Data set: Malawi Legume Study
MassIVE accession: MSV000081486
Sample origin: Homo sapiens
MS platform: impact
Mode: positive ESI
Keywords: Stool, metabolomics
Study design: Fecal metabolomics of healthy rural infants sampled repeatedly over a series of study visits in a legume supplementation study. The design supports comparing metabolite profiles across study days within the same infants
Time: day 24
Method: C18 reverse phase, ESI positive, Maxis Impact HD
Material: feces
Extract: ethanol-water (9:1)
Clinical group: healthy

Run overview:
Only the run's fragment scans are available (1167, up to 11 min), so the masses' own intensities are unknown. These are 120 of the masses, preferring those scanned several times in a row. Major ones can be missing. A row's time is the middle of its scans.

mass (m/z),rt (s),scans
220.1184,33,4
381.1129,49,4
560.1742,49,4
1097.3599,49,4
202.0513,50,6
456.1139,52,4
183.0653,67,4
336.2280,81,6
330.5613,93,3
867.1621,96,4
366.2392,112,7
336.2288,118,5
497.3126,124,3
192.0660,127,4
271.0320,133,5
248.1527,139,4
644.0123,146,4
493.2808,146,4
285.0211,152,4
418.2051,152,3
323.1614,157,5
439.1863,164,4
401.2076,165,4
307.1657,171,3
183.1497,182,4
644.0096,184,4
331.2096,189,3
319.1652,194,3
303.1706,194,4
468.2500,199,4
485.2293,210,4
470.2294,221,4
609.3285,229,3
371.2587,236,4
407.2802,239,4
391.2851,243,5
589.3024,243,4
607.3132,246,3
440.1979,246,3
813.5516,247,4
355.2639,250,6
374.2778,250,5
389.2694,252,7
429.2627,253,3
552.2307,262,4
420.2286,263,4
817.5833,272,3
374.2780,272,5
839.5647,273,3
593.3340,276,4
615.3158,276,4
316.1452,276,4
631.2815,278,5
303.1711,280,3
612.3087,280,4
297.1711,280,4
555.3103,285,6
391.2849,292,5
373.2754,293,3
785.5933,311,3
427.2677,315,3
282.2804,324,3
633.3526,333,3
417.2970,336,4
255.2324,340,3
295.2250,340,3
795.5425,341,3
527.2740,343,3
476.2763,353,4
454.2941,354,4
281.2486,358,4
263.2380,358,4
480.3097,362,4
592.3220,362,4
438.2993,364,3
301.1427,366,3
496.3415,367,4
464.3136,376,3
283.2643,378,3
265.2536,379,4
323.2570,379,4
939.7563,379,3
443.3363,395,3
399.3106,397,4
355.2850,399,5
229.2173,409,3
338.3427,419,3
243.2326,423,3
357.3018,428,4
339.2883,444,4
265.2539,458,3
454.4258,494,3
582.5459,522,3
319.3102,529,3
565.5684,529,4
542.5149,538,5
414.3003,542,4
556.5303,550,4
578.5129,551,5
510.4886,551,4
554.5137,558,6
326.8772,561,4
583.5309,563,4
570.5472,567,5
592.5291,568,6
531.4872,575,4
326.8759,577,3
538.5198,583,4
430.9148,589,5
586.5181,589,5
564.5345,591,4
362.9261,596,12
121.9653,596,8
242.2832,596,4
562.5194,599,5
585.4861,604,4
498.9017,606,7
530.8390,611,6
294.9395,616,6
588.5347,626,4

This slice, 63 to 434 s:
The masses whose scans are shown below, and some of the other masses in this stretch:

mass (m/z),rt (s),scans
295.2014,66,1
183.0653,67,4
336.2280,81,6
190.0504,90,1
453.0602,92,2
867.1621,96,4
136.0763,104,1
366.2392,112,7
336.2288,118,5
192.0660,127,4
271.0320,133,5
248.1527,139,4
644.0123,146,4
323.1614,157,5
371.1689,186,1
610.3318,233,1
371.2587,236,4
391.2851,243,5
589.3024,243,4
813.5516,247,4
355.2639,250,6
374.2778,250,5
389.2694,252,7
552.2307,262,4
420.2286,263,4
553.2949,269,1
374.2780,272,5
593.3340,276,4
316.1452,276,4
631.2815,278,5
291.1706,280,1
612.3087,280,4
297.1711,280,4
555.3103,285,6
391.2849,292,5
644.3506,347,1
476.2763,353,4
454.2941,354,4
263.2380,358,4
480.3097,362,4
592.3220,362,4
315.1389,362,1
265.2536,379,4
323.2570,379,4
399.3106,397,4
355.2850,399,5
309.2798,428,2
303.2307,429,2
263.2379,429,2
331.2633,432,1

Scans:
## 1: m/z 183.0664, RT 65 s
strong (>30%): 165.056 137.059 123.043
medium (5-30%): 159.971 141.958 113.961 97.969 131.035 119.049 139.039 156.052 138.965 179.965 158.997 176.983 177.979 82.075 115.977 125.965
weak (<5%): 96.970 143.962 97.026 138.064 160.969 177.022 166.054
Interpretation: C9H11O4+; most likely C9H10O4 as [M+H]+. No structure assigned. A better scan would help confirm this.
Assigned peaks: m/z 119.049 C8H7O+ (CH2O2 + H2O lost); m/z 123.043 C7H7O2+ (C2H4O2 lost); m/z 131.035 C5H7O4+ (C4H4 lost); m/z 137.059 C8H9O2+ (CH2O2 lost); m/z 139.039 C7H7O3+ (C2H4O lost); m/z 165.056 C9H9O3+ (H2O lost)
Chance of each structure for C9H10O4 [M+H]+: 3,5-Dihydroxyphenylpropionoic acid, O=C(O)CCc1cc(O)cc(O)c1 (0.23); Dihydrocaffeic acid, O=C(O)CCc1ccc(O)c(O)c1 (0.17); 4-Hydroxyphenyllactic acid, CC(O)(C(=O)O)c1ccc(O)cc1 (0.06); O=C(O)CCc1ccc(O)cc1O (0.04); other (0.50)

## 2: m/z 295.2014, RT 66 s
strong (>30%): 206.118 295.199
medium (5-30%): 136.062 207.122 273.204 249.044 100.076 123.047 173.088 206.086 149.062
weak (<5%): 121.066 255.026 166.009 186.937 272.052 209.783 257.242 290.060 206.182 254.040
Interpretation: C16H27N2O3+; most likely C16H26N2O3 as [M+H]+. No structure assigned. A better scan would help confirm this.
Assigned peaks: m/z 100.076 C5H10NO+ (C11H17NO2 lost); m/z 121.066 C8H9O+ (C8H18N2O2 lost); m/z 206.118 C12H16NO2+ (C4H11NO lost); m/z 295.199 precursor
Chance of each structure for C16H26N2O3 [M+H]+: O=C(CCc1ccc(O)cc1)NCCCNCCCCO (in silico) (0.16); other (0.84)

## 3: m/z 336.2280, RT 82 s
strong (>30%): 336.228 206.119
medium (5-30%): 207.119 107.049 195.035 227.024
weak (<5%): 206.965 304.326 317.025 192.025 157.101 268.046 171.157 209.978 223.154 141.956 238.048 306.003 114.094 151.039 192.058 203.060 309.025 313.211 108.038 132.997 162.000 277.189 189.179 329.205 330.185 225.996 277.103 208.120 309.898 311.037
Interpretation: C18H30N3O3+; most likely C18H29N3O3 as [M+H]+. No structure assigned. A better scan would help confirm this.
Assigned peaks: m/z 107.049 C7H7O+; m/z 151.039 C8H7O3+ (C10H23N3 lost); m/z 157.101 C12H13+ (C6H17N3O3 lost); m/z 206.119 C12H16NO2+ (C6H14N2O lost); m/z 277.189 C16H25N2O2+ (C2H5NO lost); m/z 336.228 precursor
Chance of each structure for C18H29N3O3 [M+H]+: CC(=O)NCCCCNCCCNC(=O)CCc1ccc(O)cc1 (in silico) (0.20); other (0.80)

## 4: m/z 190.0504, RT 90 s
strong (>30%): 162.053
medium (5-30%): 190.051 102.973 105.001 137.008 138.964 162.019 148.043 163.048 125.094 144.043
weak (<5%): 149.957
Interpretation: Composition C10H8NO3+; not identified further. A better scan would help confirm this.

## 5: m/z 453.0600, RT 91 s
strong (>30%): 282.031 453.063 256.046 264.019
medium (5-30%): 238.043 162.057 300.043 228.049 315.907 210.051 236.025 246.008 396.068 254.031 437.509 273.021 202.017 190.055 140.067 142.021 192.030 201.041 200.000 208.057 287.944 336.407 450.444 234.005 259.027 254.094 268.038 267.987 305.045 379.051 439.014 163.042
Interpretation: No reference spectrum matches. Formula candidates: C18H17N2O10S+, score 0.26.

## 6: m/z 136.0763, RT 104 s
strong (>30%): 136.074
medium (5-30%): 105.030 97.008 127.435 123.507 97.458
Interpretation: Composition C8H10NO+; not identified further. A better scan would help confirm this.

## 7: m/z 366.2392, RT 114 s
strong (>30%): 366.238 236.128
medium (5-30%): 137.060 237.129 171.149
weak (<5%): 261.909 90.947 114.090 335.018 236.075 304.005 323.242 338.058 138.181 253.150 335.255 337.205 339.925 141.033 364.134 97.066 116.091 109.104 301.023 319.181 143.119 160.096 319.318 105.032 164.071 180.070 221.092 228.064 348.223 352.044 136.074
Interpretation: Best ion formula, uncertain: C19H32N3O4+.
Assigned peaks: m/z 97.066 C6H9O+; m/z 114.090 C6H12NO+; m/z 137.060 C8H9O2+; m/z 171.149 C9H19N2O+ (C10H13NO3 lost); m/z 236.128 C13H18NO3+ (C6H14N2O lost); m/z 366.238 precursor

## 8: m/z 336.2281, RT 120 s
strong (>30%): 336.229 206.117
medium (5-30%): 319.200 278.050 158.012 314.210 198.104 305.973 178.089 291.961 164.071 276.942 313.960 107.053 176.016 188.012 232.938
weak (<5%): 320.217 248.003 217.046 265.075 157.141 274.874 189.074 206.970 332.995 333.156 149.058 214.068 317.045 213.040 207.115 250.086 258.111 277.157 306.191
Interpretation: Best ion formula, uncertain: C18H30N3O3+.
Assigned peaks: m/z 164.071 C9H10NO2+ (C9H20N2O lost); m/z 206.117 C12H16NO2+ (C6H14N2O lost); m/z 207.115 C16H15+; m/z 277.157 C15H21N2O3+ (C3H9N lost); m/z 319.200 C18H27N2O3+ (NH3 lost); m/z 336.229 precursor

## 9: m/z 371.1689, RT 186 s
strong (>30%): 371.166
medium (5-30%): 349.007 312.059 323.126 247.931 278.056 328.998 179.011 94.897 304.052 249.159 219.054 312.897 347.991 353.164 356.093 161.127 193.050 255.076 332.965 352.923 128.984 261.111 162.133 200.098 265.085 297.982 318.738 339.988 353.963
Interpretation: Best ion formula, uncertain: C18H22F2N4NaO+. Another ion of the same compound would help confirm this.

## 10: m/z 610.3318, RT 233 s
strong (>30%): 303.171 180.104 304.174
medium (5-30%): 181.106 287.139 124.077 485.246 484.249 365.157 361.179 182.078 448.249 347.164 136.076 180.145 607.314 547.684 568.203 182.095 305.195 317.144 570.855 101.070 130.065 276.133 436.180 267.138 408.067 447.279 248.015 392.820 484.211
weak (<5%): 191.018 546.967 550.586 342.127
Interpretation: Best ion formula, uncertain: C33H45N4O7+. What was isolated is the M+1 isotope of that ion.

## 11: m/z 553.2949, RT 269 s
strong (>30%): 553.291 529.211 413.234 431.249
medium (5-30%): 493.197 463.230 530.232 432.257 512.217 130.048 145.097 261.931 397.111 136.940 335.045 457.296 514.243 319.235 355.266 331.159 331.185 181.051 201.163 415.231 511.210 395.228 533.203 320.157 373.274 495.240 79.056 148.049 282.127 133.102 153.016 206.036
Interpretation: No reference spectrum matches. Formula: undetermined. Low-mass fragments fit 133.102 C10H13+, 79.056 C6H7+.

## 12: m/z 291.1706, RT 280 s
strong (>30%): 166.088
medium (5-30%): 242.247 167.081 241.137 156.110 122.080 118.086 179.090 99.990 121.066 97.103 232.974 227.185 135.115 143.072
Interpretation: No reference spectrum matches. Formula candidates: C16H23N2O3+, score 0.47. Low-mass fragments fit 122.080 C4H12NO3+, 118.086 C5H12NO2+.

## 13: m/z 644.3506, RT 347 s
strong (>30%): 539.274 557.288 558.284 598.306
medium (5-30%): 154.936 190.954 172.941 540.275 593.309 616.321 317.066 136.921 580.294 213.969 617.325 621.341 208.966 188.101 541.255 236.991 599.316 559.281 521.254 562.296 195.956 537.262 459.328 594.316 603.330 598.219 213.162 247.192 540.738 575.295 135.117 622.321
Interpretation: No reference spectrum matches. Formula: undetermined. Precursor loses C2H4 to 616.321, C2H6O to 598.306. Low-mass fragments fit 135.117 C10H15+.

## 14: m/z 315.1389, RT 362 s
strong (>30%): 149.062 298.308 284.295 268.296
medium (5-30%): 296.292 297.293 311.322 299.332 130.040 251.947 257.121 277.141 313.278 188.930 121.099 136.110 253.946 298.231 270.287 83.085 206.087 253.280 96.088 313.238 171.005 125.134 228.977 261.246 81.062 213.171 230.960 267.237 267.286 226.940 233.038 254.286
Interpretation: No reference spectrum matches. Formula: undetermined. Low-mass fragments fit 125.134 C9H17+, 83.085 C6H11+.

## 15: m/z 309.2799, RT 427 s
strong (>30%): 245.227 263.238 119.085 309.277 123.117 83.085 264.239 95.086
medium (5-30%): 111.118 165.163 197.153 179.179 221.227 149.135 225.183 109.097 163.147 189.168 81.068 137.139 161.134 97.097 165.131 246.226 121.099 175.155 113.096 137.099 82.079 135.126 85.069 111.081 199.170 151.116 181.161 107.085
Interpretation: Tentatively the lipid FA 18:2 ethyl ester (C20H36O2, [M+H]+).
Assigned peaks: m/z 83.085 C6H11+; m/z 95.086 C7H11+; m/z 107.085 C8H11+; m/z 111.081 C7H11O+ (C13H26O lost); m/z 111.118 C8H15+ (C12H22O2 lost); m/z 113.096 C7H13O+ (C13H24O lost); m/z 119.085 C9H11+; m/z 123.117 C9H15+ (C11H22O2 lost); m/z 163.147 C12H19+ (C8H18O2 lost); m/z 165.163 C12H21+ (C8H16O2 lost); m/z 179.179 C13H23+ (C7H14O2 lost); m/z 197.153 C12H21O2+ (C8H16 lost); m/z 199.170 C12H23O2+ (C8H14 lost); m/z 221.227 C16H29+ (C4H8O2 lost); m/z 245.227 C18H29+; m/z 263.238 C18H31O+ (C2H6O lost); m/z 309.277 precursor

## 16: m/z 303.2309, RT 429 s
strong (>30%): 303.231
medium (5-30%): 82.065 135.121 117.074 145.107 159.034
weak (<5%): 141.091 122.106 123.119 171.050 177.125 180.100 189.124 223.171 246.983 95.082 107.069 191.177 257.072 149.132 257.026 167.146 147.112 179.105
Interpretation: Best ion formula, uncertain: C20H31O2+. A better scan would help confirm this.

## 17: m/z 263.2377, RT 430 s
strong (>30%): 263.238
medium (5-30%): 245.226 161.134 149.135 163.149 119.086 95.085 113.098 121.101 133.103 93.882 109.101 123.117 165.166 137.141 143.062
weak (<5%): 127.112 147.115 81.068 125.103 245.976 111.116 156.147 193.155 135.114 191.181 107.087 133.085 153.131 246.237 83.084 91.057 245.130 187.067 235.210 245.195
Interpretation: Composition C18H31O+; not identified further.

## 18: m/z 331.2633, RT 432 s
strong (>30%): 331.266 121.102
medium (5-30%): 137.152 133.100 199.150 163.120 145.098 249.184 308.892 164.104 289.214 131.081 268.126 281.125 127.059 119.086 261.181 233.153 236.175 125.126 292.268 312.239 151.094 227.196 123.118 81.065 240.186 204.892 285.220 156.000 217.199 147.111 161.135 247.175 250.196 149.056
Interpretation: Comes out with scan 15, and together they fit one molecule, C20H36O2, as [M+H]+ there and [M+Na]+ here. From this scan alone: Best ion formula, uncertain: C22H35O2+.

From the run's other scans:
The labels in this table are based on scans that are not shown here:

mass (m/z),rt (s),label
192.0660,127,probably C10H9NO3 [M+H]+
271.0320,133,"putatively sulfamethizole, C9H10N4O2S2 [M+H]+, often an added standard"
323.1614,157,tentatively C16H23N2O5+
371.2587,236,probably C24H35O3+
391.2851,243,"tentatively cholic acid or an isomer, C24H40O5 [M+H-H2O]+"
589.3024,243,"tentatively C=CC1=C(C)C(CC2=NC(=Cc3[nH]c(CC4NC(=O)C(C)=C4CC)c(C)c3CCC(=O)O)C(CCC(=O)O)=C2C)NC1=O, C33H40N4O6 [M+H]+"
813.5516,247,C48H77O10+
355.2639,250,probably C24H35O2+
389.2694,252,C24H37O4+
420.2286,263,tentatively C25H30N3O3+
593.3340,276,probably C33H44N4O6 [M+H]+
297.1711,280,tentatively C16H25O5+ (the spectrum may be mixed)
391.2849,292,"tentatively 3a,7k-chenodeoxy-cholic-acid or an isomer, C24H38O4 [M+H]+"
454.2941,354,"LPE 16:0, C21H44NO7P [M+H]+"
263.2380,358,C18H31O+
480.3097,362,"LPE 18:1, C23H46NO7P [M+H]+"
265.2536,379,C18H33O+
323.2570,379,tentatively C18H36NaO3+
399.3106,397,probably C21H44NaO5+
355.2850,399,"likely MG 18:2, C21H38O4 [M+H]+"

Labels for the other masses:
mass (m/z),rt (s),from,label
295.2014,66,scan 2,probably C16H26N2O3 [M+H]+
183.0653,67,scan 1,probably C9H10O4 [M+H]+
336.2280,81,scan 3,probably C18H29N3O3 [M+H]+
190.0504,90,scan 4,probably C10H8NO3+
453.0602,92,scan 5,no label
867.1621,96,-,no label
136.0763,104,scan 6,probably C8H10NO+
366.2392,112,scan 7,tentatively C19H32N3O4+
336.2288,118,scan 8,tentatively C18H30N3O3+
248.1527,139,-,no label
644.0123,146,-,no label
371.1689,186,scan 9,tentatively C18H22F2N4NaO+
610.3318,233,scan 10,perhaps an isotope peak of C33H45N4O7+
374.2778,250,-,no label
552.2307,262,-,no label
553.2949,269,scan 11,no label
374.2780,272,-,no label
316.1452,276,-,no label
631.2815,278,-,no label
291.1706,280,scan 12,no label
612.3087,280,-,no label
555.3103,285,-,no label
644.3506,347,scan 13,no label
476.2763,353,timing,probably [M+Na]+ of the molecule that gives 454.2941 (LPE 16:0)
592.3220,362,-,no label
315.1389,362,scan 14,no label
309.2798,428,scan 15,"tentatively FA 18:2 ethyl ester, C20H36O2 [M+H]+"
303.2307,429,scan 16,tentatively C20H31O2+
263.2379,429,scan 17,probably C18H31O+
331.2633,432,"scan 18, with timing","tentatively C22H35O2+, though it may just be [M+Na]+ of the molecule that gives 309.2798 (tentatively FA 18:2 ethyl ester)"

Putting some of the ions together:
- At 354 s, 2 masses probably come from one molecule, LPE 16:0 (C21H44NO7P): 454.2941 [M+H]+ and 476.2763 [M+Na]+.